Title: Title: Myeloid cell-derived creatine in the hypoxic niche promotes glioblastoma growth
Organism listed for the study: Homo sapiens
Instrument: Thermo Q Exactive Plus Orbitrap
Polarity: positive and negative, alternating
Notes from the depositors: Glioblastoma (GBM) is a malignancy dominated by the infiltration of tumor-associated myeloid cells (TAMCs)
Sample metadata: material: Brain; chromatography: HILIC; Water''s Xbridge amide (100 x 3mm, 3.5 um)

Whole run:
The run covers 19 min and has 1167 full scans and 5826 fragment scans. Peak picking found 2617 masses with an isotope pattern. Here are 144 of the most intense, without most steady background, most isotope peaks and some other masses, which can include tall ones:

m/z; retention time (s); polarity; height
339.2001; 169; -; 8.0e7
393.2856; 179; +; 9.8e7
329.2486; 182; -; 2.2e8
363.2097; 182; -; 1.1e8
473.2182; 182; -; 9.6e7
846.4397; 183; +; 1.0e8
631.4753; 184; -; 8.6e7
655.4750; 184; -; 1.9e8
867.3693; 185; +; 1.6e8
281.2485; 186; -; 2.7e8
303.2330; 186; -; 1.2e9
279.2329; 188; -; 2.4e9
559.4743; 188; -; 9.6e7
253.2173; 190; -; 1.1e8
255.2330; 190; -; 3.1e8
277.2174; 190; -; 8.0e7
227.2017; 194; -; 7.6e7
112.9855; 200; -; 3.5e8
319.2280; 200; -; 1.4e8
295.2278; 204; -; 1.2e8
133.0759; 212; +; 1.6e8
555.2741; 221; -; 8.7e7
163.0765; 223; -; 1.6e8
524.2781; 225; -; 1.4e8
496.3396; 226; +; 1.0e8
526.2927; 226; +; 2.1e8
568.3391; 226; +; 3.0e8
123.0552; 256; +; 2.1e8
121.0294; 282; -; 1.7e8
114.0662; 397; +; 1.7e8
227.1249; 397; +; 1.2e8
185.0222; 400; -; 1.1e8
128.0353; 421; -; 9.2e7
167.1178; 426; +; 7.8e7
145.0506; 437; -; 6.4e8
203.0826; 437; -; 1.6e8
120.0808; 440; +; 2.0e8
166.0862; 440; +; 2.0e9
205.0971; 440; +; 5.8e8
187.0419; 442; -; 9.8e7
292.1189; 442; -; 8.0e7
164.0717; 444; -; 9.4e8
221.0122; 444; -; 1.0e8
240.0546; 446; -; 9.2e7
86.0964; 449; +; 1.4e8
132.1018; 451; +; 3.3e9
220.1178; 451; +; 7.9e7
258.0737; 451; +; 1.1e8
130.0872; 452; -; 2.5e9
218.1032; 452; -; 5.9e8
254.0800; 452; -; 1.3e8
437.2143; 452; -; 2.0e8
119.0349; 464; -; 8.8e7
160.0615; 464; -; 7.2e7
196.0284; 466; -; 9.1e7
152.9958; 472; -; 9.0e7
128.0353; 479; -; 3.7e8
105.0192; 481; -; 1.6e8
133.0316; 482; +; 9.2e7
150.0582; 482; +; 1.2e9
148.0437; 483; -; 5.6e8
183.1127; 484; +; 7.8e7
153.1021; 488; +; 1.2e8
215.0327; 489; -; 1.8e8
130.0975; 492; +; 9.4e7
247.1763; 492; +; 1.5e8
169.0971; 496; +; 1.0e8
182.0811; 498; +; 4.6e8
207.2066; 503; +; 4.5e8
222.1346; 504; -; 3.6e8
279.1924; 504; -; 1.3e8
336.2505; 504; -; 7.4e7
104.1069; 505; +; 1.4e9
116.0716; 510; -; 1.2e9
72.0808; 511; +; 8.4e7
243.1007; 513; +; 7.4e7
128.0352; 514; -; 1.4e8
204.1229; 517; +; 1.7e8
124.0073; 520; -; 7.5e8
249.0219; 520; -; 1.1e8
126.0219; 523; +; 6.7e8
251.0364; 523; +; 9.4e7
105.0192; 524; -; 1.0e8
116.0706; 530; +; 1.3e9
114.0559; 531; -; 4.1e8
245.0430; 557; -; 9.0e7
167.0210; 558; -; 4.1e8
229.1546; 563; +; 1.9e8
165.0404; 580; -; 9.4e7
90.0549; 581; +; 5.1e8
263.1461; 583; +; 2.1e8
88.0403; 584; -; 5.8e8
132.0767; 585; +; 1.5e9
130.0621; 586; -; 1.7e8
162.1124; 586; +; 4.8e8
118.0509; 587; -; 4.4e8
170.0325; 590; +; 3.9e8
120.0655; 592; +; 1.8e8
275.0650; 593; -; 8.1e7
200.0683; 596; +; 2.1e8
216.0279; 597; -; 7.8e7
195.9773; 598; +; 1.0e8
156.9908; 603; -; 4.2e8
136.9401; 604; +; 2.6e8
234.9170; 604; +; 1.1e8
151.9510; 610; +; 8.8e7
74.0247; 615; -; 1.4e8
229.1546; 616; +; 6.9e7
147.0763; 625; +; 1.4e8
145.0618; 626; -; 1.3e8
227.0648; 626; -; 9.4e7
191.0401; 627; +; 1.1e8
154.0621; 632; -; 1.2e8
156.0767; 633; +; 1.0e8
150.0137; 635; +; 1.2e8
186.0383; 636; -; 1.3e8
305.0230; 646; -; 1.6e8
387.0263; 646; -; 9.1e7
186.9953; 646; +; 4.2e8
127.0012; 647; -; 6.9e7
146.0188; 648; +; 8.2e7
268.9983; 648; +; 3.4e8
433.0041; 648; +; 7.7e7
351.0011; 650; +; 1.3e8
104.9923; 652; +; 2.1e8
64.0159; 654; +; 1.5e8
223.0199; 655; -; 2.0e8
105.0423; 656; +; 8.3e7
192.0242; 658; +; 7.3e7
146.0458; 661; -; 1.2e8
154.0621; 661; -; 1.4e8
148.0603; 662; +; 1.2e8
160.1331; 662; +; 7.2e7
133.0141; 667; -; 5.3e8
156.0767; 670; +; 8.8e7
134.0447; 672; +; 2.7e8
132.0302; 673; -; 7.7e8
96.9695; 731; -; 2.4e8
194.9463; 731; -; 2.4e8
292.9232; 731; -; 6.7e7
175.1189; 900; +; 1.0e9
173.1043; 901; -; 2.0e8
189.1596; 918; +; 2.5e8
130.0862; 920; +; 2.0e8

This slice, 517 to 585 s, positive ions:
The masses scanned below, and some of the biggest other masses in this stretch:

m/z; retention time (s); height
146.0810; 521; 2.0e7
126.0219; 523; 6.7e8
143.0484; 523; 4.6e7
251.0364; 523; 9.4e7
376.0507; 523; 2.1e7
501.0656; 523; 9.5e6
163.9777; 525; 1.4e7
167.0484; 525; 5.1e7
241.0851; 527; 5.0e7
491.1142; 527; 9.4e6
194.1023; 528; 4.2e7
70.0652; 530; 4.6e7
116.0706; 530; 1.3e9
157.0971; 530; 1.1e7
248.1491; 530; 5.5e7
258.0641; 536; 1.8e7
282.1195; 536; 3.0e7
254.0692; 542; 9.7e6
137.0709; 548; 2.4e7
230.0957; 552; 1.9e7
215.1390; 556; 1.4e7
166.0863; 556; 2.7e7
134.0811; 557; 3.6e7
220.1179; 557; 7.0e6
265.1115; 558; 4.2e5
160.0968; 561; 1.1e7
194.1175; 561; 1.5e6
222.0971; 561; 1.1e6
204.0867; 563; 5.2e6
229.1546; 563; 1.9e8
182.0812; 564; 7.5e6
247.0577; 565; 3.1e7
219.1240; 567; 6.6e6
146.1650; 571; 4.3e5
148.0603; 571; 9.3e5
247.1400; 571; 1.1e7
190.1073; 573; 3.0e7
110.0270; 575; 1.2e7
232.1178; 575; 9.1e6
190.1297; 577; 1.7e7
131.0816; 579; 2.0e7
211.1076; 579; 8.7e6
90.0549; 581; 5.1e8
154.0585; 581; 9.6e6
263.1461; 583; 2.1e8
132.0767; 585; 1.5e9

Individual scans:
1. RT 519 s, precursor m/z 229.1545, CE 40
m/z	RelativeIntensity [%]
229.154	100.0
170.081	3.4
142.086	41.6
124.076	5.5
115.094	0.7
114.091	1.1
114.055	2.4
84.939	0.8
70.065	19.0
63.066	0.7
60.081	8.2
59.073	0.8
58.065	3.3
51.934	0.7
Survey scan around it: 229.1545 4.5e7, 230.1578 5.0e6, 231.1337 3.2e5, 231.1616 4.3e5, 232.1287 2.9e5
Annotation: [M]+ of C11H21N2O3, probably Tmap, CC(C(=O)N1CCCC1C(=O)[O-])[N+](C)(C)C. Estimated probability 0.71. Class: Carboxylic acids and derivatives.
Possible structures for C11H20N2O3 [M]+ (probability): Tmap, CC(C(=O)N1CCCC1C(=O)[O-])[N+](C)(C)C (0.71); something else (0.29)
Assigned peaks: 58.065 C3H8N+; 60.081 C3H10N+ protonated trimethylamine; 70.065 C4H8N+ pyrrolinium (proline/pyrrolidine immonium); 114.055 C5H8NO2+; 124.076 C7H10NO+; 142.086 C7H12NO2+; 170.081 C8H12NO3+; 229.154 precursor

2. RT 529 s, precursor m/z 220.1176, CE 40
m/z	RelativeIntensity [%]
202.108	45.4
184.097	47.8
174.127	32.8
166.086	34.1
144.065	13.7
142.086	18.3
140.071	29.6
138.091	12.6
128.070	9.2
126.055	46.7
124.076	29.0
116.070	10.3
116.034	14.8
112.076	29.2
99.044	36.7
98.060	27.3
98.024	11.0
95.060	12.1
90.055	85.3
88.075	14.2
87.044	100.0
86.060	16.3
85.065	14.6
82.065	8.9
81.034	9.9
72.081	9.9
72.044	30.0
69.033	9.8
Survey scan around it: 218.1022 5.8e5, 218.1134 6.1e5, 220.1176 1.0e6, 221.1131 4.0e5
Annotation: Likely formula C9H17NO5 ([M+H]+, ion C9H18NO5+). Estimated probability 0.94.
Assigned peaks: 69.033 C4H5O+; 72.044 C3H6NO+; 72.081 C4H10N+; 81.034 C5H5O+; 82.065 C5H8N+; 85.065 C5H9O+; 86.060 C4H8NO+; 87.044 C4H7O2+; 88.075 C4H10NO+; 90.055 C3H8NO2+; 98.024 C4H4NO2+; 98.060 C5H8NO+; 99.044 C5H7O2+; 112.076 C6H10NO+; 116.034 C4H6NO3+; 116.070 C5H10NO2+; 124.076 C7H10NO+; 126.055 C6H8NO2+; 128.070 C6H10NO2+; 138.091 C8H12NO+; 140.071 C7H10NO2+; 142.086 C7H12NO2+; 144.065 C6H10NO3+; 166.086 C9H12NO2+; 184.097 C9H14NO3+; 202.108 C9H16NO4+

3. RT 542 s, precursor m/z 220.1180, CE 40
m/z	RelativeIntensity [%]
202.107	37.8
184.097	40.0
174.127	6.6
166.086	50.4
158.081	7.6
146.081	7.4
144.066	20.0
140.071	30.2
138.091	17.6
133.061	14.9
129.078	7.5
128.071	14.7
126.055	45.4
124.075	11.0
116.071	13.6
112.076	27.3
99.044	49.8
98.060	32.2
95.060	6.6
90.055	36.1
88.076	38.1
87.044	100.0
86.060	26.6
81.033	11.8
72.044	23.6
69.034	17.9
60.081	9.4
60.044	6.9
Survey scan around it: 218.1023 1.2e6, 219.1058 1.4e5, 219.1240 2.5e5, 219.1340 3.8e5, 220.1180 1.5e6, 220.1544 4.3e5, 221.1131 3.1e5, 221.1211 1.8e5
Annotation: Likely formula C9H17NO5 ([M+H]+, ion C9H18NO5+). Estimated probability 0.94.
Assigned peaks: 60.044 C2H6NO+; 60.081 C3H10N+; 69.034 C4H5O+; 72.044 C3H6NO+; 81.033 C5H5O+; 86.060 C4H8NO+; 87.044 C4H7O2+; 88.076 C4H10NO+; 90.055 C3H8NO2+; 98.060 C5H8NO+; 99.044 C5H7O2+; 112.076 C6H10NO+; 116.071 C5H10NO2+; 124.075 C7H10NO+; 126.055 C6H8NO2+; 128.071 C6H10NO2+; 138.091 C8H12NO+; 140.071 C7H10NO2+; 144.066 C6H10NO3+; 146.081 C6H12NO3+; 158.081 C7H12NO3+; 166.086 C9H12NO2+; 184.097 C9H14NO3+; 202.107 C9H16NO4+

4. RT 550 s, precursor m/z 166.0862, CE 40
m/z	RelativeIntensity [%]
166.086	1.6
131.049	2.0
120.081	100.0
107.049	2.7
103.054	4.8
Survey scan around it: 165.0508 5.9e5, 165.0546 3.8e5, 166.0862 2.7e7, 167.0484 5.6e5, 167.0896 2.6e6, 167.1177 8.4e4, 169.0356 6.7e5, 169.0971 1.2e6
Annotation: Phenylalanine, NC(Cc1ccccc1)C(=O)O; C9H11NO2, [M+H]+. No standard was run. Estimated probability 0.94. Class: Carboxylic acids and derivatives.
Possible structures for C9H11NO2 [M+H]+ (probability): Phenylalanine, NC(Cc1ccccc1)C(=O)O (0.94); something else (0.06)
Assigned peaks: 103.054 C8H7+; 120.081 C8H10N+ phenylalanine immonium; 166.086 precursor

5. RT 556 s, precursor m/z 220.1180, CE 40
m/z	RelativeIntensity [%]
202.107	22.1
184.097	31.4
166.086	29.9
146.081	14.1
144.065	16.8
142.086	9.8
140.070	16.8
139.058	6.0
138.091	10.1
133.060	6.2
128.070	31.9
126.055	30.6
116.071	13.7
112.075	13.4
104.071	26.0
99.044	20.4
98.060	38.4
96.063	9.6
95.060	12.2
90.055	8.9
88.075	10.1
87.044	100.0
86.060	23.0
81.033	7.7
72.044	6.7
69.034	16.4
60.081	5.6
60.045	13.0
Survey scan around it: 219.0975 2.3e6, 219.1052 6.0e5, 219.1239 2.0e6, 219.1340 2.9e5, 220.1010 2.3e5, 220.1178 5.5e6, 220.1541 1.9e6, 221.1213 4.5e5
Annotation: Likely formula C9H17NO5 ([M+H]+, ion C9H18NO5+). Estimated probability 0.89.
Assigned peaks: 60.045 C2H6NO+; 60.081 C3H10N+; 69.034 C4H5O+; 72.044 C3H6NO+; 81.033 C5H5O+; 86.060 C4H8NO+; 87.044 C4H7O2+; 88.075 C4H10NO+; 90.055 C3H8NO2+; 98.060 C5H8NO+; 99.044 C5H7O2+; 104.071 C4H10NO2+; 112.075 C6H10NO+; 116.071 C5H10NO2+; 126.055 C6H8NO2+; 128.070 C6H10NO2+; 138.091 C8H12NO+; 140.070 C7H10NO2+; 142.086 C7H12NO2+; 144.065 C6H10NO3+; 146.081 C6H12NO3+; 166.086 C9H12NO2+; 184.097 C9H14NO3+; 202.107 C9H16NO4+

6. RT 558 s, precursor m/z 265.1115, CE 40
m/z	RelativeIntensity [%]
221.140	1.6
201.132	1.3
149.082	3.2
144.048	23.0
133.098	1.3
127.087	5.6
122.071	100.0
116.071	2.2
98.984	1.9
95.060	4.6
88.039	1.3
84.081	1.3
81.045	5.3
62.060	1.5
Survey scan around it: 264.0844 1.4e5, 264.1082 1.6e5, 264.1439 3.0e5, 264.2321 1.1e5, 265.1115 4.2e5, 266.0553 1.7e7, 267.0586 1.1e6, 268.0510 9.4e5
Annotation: Composition C12H17N4OS+; not identified further. Estimated probability 1.00.
Assigned peaks: 81.045 C4H5N2+; 95.060 C5H7N2+; 122.071 C6H8N3+; 127.087 C6H11N2O+; 144.048 C6H10NOS+

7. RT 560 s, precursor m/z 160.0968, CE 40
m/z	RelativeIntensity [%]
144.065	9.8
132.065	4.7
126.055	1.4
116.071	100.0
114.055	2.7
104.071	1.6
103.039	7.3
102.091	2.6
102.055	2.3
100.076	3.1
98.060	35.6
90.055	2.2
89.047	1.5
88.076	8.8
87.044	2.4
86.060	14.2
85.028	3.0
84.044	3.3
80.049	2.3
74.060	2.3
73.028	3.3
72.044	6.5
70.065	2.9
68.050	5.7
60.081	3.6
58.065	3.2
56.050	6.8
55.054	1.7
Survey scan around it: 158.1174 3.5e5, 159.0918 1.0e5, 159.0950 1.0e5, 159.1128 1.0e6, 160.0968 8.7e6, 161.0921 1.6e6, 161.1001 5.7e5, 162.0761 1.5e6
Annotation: Tentative composition C7H14NO3+. Estimated probability 0.63.
Assigned peaks: 56.050 C3H6N+; 68.050 C4H6N+; 72.044 C3H6NO+; 86.060 C4H8NO+; 88.076 C4H10NO+; 98.060 C5H8NO+; 103.039 C4H7O3+; 116.071 C5H10NO2+; 132.065 C5H10NO3+; 144.065 C6H10NO3+

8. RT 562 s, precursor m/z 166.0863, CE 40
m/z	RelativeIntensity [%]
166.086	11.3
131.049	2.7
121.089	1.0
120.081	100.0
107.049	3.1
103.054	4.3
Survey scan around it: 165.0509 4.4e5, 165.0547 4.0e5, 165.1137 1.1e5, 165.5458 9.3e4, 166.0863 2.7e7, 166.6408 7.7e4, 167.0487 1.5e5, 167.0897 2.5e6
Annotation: Phenylalanine, NC(Cc1ccccc1)C(=O)O; C9H11NO2, [M+H]+. No standard was run. Estimated probability 0.94.
Possible structures for C9H11NO2 [M+H]+ (probability): Phenylalanine, NC(Cc1ccccc1)C(=O)O (0.94); something else (0.06)
Assigned peaks: 103.054 C8H7+; 120.081 C8H10N+ phenylalanine immonium; 166.086 precursor

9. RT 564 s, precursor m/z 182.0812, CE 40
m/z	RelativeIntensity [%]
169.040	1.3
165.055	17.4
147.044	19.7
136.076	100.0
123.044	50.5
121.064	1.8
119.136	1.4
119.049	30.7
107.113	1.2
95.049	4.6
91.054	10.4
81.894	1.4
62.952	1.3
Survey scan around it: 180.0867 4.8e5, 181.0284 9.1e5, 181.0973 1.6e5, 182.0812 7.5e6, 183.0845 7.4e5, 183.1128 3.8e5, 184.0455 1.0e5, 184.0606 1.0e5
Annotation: [M+H]+ of C9H11NO3; probably Tyrosine, NC(Cc1ccc(O)cc1)C(=O)O or a near isomer. Estimated probability 0.73. Class: Carboxylic acids and derivatives.
Possible structures for C9H11NO3 [M+H]+ (probability): Tyrosine, NC(Cc1ccc(O)cc1)C(=O)O (0.46); something else (0.54)
Assigned peaks: 91.054 C7H7+; 95.049 C6H7O+; 119.049 C8H7O+; 123.044 C7H7O2+; 136.076 C8H10NO+; 147.044 C9H7O2+; 165.055 C9H9O3+

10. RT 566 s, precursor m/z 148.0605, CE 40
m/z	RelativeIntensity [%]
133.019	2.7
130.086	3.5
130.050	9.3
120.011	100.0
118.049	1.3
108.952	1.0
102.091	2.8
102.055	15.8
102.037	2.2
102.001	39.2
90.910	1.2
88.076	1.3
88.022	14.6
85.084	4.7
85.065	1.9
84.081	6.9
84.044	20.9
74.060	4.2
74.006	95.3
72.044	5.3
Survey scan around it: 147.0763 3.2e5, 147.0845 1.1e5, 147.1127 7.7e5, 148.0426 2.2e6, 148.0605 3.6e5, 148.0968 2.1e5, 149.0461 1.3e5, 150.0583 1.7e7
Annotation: Likely formula C5H9NO4 ([M+H]+, ion C5H10NO4+). Much of the strong signal is not assigned to this ion. The spectrum may be mixed.

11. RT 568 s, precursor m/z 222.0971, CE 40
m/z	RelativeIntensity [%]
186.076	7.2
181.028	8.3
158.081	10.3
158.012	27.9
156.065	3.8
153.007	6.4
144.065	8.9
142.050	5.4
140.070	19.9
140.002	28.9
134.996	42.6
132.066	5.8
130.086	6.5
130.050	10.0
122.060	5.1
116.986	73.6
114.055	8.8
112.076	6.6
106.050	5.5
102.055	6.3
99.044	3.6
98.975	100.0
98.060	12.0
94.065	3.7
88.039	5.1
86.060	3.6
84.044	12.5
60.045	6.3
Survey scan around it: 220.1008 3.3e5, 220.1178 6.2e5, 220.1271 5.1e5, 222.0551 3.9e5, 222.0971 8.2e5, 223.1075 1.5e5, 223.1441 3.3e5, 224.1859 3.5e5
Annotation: Tentative composition C8H16NO6+. This spectrum alone may not be enough to confirm it. Much of the strong signal is not assigned to this ion.

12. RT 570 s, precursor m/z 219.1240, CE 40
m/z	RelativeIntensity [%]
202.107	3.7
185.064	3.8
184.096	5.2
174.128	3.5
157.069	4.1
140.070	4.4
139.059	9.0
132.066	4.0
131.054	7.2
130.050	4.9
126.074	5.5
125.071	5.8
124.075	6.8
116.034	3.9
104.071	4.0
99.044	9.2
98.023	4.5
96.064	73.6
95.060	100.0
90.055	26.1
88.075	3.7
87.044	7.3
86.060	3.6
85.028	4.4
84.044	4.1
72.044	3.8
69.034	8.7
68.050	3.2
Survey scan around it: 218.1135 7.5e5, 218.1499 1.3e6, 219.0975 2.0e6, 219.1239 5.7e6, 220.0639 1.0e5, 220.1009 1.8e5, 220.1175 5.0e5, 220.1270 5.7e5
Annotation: By mass alone: 125.071 C6H9N2O+, 124.075 C7H10NO+, 99.044 C5H7O2+, 95.060 C5H7N2+, 87.044 C4H7O2+, 69.034 C4H5O+. No formula scored well. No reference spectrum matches.

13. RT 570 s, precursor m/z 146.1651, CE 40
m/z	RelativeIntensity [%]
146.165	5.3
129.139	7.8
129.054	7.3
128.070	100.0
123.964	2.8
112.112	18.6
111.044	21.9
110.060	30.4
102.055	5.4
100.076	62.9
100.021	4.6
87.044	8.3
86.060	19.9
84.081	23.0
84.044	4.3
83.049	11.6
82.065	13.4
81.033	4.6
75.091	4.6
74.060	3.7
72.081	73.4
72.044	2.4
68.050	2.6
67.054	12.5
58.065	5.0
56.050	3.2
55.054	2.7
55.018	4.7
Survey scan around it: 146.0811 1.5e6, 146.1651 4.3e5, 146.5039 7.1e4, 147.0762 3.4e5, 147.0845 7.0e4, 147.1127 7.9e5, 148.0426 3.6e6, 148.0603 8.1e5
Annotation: Composition C7H20N3+; not identified further. Much of the strong signal is not assigned to this ion. The spectrum may be mixed.

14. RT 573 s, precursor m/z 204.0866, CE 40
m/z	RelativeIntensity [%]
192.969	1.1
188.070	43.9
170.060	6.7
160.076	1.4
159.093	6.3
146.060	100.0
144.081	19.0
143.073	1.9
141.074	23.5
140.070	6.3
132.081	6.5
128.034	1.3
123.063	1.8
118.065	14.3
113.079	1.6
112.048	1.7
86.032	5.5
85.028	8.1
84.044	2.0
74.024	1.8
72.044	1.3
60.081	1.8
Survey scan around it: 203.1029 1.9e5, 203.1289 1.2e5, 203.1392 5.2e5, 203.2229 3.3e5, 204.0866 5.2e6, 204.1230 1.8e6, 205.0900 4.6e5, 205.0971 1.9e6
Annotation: Tentative composition C8H14NO5+. This spectrum alone may not be enough to confirm it. Much of the strong signal is not assigned to this ion.

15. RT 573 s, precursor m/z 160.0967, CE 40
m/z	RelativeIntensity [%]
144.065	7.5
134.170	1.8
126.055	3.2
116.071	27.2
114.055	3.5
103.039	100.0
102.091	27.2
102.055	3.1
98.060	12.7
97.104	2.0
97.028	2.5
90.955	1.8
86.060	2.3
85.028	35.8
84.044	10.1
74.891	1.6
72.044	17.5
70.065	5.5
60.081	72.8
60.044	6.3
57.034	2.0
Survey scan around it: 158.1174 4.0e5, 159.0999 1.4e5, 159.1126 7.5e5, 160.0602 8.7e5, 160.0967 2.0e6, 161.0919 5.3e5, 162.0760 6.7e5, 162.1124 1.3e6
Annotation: Composition C7H14NO3+; not identified further. Estimated probability 0.99.
Possible structures (probability): C[N+](C)(C)CC(O)C(=O)C=O as [M]+ (in silico) (0.22); 3-Dehydrocarnitine, C[N+](C)(C)CC(=O)CC(=O)O as [M+H]+ (0.03); something else (0.75)
Assigned peaks: 60.044 C2H6NO+; 60.081 C3H10N+; 70.065 C4H8N+; 72.044 C3H6NO+; 84.044 C4H6NO+; 85.028 C4H5O2+; 98.060 C5H8NO+; 102.091 C5H12NO+; 103.039 C4H7O3+; 116.071 C5H10NO2+; 144.065 C6H10NO3+

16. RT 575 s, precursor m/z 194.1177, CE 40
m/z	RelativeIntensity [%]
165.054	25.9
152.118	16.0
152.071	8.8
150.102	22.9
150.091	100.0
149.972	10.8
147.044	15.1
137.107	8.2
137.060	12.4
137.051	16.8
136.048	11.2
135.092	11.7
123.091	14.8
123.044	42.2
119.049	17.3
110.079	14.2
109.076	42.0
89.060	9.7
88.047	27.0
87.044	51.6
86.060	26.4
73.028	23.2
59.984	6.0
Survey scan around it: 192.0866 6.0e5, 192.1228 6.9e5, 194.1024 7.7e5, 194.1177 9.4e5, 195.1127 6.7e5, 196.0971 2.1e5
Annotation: Tentative composition C11H16NO2+. Estimated probability 0.90.
Assigned peaks: 73.028 C3H5O2+; 86.060 C4H8NO+; 87.044 C4H7O2+; 119.049 C8H7O+; 123.044 C7H7O2+; 137.060 C8H9O2+; 150.091 C9H12NO+; 152.071 C8H10NO2+

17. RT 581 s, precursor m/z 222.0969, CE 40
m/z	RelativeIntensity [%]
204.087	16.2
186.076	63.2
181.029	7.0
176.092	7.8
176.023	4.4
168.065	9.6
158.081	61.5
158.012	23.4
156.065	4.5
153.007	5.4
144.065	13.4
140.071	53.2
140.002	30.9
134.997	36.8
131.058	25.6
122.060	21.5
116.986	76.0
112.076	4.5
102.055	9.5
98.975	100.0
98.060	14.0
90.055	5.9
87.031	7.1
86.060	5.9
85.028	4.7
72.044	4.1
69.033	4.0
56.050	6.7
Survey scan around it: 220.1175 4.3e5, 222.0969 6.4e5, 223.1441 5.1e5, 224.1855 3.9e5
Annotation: Likely formula C8H15NO6 ([M+H]+, ion C8H16NO6+). This spectrum alone may not be enough to confirm it. Estimated probability 0.70.
Assigned peaks: 56.050 C3H6N+; 72.044 C3H6NO+; 85.028 C4H5O2+; 86.060 C4H8NO+; 90.055 C3H8NO2+; 98.060 C5H8NO+; 102.055 C4H8NO2+; 112.076 C6H10NO+; 122.060 C7H8NO+; 140.071 C7H10NO2+; 144.065 C6H10NO3+; 156.065 C7H10NO3+; 158.081 C7H12NO3+; 168.065 C8H10NO3+; 176.092 C7H14NO4+; 186.076 C8H12NO4+; 204.087 C8H14NO5+

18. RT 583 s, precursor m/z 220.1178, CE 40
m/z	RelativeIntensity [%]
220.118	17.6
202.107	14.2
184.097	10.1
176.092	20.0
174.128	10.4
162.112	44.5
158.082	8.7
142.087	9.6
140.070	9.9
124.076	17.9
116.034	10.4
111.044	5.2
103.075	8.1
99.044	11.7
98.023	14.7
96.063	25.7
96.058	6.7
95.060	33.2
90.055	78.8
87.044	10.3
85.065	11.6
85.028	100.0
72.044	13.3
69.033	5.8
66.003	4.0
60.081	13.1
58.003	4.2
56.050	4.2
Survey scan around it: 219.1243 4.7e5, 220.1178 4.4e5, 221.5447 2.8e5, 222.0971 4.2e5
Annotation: [M+H]+ of C9H17NO5, probably pantothenic acid, CC(C)(CO)C(O)C(=O)NCCC(=O)O. Estimated probability 0.78.
Possible structures for C9H17NO5 [M+H]+ (probability): pantothenic acid, CC(C)(CO)C(O)C(=O)NCCC(=O)O (0.78); 3-[(2,4-dihydroxy-4-methylpentanoyl)amino]propanoic acid, CC(C)(O)CC(O)C(=O)NCCC(=O)O (0.03); something else (0.19)
Assigned peaks: 56.050 C3H6N+; 60.081 C3H10N+; 69.033 C4H5O+; 72.044 C3H6NO+; 85.028 C4H5O2+; 85.065 C5H9O+; 87.044 C4H7O2+; 90.055 C3H8NO2+; 98.023 C4H4NO2+; 99.044 C5H7O2+; 103.075 C5H11O2+; 111.044 C6H7O2+; 116.034 C4H6NO3+; 124.076 C7H10NO+; 140.070 C7H10NO2+; 142.087 C7H12NO2+; 158.082 C7H12NO3+; 162.112 C7H16NO3+; 176.092 C7H14NO4+; 184.097 C9H14NO3+; 202.107 C9H16NO4+; 220.118 precursor

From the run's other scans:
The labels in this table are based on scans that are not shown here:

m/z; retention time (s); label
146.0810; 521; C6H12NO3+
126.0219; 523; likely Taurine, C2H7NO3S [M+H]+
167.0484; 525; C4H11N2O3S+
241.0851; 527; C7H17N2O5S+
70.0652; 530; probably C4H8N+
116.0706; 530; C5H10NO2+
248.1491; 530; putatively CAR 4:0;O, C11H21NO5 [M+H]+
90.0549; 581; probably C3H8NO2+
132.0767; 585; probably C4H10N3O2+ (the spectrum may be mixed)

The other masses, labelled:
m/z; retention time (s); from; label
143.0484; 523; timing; probably [M+NH4]+ of the molecule that gives 126.0219 (likely Taurine)
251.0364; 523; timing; probably [2M+H]+ of the molecule that gives 126.0219 (likely Taurine)
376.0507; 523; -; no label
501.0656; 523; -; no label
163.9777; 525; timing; probably [M+K]+ of the molecule that gives 126.0219 (likely Taurine)
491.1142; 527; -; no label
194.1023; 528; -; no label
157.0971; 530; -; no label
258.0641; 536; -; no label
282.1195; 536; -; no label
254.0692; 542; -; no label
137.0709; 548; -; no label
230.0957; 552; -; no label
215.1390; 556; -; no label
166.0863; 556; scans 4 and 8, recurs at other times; Phenylalanine, C9H11NO2 [M+H]+ (perhaps background, or a peak's tail)
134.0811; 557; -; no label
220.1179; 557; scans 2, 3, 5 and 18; likely pantothenic acid, C9H17NO5 [M+H]+
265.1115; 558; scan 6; C12H17N4OS+
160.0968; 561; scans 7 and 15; tentatively C7H14NO3+
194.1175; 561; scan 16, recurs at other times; tentatively C11H16NO2+ (perhaps background, or a peak's tail)
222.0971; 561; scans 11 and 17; probably C8H15NO6 [M+H]+
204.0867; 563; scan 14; tentatively C8H14NO5+ (the spectrum may be mixed)
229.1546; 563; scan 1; likely Tmap, C11H21N2O3 [M]+
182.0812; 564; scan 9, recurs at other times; likely Tyrosine or an isomer, C9H11NO3 [M+H]+ (perhaps background, or a peak's tail)
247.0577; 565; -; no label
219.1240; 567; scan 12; no label
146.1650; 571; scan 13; probably C7H20N3+ (the spectrum may be mixed)
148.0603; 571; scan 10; probably C5H9NO4 [M+H]+ (the spectrum may be mixed)
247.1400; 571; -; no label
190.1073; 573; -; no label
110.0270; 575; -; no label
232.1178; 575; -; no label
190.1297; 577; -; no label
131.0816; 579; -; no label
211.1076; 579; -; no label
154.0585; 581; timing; probably [M+Na]+ of the molecule that gives 132.0767 (C4H9N3O2)
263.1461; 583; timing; probably [2M+H]+ of the molecule that gives 132.0767 (C4H9N3O2)

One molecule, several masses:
- At 523 s, 4 masses probably come from one molecule, likely Taurine (C2H7NO3S): 126.0219 [M+H]+, 143.0484 [M+NH4]+, 163.9777 [M+K]+ and 251.0364 [2M+H]+.
- At 585 s, 3 masses probably come from one molecule, C4H9N3O2: 132.0767 [M+H]+, 154.0585 [M+Na]+ and 263.1461 [2M+H]+.